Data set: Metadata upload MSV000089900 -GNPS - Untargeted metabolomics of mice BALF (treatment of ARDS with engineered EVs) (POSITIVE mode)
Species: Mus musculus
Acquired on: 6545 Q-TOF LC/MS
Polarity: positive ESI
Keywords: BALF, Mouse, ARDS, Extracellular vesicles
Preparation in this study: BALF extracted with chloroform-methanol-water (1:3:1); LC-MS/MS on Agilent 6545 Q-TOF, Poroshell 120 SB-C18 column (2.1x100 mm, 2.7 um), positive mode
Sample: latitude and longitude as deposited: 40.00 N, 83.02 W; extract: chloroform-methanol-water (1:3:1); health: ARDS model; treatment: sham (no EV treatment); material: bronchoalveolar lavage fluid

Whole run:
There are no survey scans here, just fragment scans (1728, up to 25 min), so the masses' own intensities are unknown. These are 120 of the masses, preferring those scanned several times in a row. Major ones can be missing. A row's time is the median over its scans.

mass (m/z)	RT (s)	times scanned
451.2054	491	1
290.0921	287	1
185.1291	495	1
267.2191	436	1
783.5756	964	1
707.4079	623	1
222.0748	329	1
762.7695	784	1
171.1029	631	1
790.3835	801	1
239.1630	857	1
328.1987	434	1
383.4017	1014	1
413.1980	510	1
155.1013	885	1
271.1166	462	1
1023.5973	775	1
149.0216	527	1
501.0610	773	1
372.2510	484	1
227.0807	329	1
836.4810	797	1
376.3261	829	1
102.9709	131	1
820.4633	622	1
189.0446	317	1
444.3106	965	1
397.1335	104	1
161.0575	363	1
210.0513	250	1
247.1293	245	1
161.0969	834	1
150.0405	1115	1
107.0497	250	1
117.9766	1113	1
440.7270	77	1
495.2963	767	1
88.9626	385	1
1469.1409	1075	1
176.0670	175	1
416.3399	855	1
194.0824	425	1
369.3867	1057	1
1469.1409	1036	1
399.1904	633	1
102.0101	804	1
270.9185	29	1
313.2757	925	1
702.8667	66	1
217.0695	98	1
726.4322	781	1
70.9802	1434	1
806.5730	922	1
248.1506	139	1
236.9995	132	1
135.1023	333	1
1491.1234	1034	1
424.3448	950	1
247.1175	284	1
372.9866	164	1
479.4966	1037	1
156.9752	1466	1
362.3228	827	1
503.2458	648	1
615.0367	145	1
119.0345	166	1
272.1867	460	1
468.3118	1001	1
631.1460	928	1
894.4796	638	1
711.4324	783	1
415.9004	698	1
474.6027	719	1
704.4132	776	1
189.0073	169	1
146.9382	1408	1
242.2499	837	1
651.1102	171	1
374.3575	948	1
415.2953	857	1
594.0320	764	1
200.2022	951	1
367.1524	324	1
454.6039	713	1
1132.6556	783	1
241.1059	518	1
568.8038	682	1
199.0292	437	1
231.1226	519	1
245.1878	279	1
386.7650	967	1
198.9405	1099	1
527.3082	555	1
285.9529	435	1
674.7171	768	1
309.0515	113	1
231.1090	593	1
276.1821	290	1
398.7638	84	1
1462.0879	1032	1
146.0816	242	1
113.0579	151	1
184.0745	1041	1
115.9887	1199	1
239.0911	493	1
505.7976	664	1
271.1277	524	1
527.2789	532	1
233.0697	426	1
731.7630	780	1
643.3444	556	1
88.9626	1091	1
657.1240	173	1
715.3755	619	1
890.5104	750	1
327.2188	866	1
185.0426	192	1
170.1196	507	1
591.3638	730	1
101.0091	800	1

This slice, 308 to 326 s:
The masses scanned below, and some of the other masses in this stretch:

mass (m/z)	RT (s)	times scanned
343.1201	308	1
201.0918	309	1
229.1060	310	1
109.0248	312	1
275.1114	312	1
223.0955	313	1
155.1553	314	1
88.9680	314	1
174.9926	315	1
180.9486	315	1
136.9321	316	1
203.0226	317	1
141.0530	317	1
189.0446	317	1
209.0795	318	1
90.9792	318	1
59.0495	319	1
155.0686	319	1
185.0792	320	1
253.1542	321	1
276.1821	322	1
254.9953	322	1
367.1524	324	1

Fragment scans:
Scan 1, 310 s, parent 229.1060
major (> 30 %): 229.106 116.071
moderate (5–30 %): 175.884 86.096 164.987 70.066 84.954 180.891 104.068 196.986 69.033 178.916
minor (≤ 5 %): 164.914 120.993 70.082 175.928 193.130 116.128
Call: No confident match or formula.

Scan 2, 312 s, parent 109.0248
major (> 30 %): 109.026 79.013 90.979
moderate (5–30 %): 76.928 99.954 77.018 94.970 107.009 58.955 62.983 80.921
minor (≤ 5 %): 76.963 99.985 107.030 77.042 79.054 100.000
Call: Mass differences fit CH2O to 79.013, C2H6O to 62.983.

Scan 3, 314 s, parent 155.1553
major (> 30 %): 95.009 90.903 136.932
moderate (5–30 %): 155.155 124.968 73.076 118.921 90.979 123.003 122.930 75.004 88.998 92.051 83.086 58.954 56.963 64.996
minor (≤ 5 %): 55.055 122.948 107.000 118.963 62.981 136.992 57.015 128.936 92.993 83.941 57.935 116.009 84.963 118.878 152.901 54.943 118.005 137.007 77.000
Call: Tentative composition C9H19N2+. This spectrum alone may not be enough to confirm it. Much of the strong signal is not assigned to this ion.

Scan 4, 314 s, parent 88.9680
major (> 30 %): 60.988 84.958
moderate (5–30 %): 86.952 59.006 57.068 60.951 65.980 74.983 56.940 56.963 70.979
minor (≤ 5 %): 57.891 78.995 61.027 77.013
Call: Likely inorganic or metal-containing ion. (p = 0.80)

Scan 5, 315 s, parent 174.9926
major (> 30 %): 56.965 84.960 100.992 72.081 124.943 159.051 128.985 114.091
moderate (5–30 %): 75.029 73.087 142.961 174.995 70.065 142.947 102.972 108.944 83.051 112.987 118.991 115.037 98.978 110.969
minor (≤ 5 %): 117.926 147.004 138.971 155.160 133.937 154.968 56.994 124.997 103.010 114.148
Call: Mass differences fit CH2O2 to 128.985, C2H2O3 to 100.992.

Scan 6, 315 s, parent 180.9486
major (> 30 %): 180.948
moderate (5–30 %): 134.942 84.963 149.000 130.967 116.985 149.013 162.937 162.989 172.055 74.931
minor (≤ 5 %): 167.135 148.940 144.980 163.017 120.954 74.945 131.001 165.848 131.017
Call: Likely inorganic or metal-containing ion. A better scan would help confirm this. (p = 0.78)

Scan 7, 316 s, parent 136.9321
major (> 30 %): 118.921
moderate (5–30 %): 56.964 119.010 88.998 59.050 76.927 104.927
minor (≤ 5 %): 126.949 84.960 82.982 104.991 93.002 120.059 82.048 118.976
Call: Likely inorganic or metal-containing ion. (p = 0.80)

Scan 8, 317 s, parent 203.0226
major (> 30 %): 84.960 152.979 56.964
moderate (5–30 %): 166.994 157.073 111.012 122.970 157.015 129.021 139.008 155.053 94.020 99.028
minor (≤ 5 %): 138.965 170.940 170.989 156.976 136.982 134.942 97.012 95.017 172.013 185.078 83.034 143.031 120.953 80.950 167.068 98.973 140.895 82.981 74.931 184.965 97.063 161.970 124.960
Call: Likely inorganic or metal-containing ion. (p = 0.80)

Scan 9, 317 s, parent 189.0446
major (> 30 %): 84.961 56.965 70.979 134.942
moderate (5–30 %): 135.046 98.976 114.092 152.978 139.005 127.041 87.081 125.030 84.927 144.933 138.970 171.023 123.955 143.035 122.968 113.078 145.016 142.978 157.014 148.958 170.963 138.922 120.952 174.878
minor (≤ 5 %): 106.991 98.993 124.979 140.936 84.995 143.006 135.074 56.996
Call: Not annotated.

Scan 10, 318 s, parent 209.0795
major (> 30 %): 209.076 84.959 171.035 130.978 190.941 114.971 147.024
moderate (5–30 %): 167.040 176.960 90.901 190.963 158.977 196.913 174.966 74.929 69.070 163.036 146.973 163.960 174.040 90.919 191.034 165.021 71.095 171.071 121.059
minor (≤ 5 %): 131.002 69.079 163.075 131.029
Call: Mass differences fit C2H6O to 163.036.

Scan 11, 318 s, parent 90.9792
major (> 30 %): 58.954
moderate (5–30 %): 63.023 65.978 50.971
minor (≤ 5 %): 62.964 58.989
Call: Likely inorganic or metal-containing ion. (p = 0.80)

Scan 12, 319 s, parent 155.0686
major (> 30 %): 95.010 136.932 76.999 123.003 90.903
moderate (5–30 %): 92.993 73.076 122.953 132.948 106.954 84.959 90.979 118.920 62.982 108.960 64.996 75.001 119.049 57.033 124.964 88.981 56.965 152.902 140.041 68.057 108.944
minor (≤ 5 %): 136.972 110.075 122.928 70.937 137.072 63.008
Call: Unassigned.

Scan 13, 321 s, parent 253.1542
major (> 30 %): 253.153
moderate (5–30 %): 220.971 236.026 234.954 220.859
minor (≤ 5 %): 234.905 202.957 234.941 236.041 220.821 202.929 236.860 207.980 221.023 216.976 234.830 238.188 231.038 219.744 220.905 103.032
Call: Tentative composition C11H22N2NaO3+. This ion alone may not settle the call.

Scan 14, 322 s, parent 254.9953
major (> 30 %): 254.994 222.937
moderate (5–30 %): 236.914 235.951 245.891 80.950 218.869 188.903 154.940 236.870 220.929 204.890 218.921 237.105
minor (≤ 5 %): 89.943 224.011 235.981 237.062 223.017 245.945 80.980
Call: Likely inorganic or metal-containing ion. (p = 0.65)

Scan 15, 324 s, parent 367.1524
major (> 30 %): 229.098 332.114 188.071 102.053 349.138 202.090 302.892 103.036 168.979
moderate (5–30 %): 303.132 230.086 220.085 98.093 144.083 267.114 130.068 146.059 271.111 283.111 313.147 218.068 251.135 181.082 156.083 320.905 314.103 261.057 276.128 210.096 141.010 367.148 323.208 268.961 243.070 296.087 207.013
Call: Composition C17H23N2O7+; not identified further. A better scan would help confirm this.

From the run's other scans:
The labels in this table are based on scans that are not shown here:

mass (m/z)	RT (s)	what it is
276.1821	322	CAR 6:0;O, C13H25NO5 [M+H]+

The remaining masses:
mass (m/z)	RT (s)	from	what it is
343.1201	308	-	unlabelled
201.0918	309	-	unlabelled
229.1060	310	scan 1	unlabelled
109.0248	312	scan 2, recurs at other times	unlabelled (perhaps background, or a peak's tail)
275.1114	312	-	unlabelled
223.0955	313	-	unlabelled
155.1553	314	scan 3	tentatively C9H19N2+ (the spectrum may be mixed)
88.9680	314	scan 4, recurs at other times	probably an inorganic or metal-containing ion (perhaps background, or a peak's tail)
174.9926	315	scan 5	unlabelled
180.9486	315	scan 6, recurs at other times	probably an inorganic or metal-containing ion (perhaps background, or a peak's tail)
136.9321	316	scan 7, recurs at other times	probably an inorganic or metal-containing ion (perhaps background, or a peak's tail)
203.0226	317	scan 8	probably an inorganic or metal-containing ion
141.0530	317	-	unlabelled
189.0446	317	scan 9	unlabelled
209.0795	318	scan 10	unlabelled
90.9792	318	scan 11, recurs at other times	probably an inorganic or metal-containing ion (perhaps background, or a peak's tail)
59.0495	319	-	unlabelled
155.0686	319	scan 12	unlabelled
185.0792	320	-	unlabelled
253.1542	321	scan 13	tentatively C11H22N2NaO3+
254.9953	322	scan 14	probably an inorganic or metal-containing ion
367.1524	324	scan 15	probably C17H23N2O7+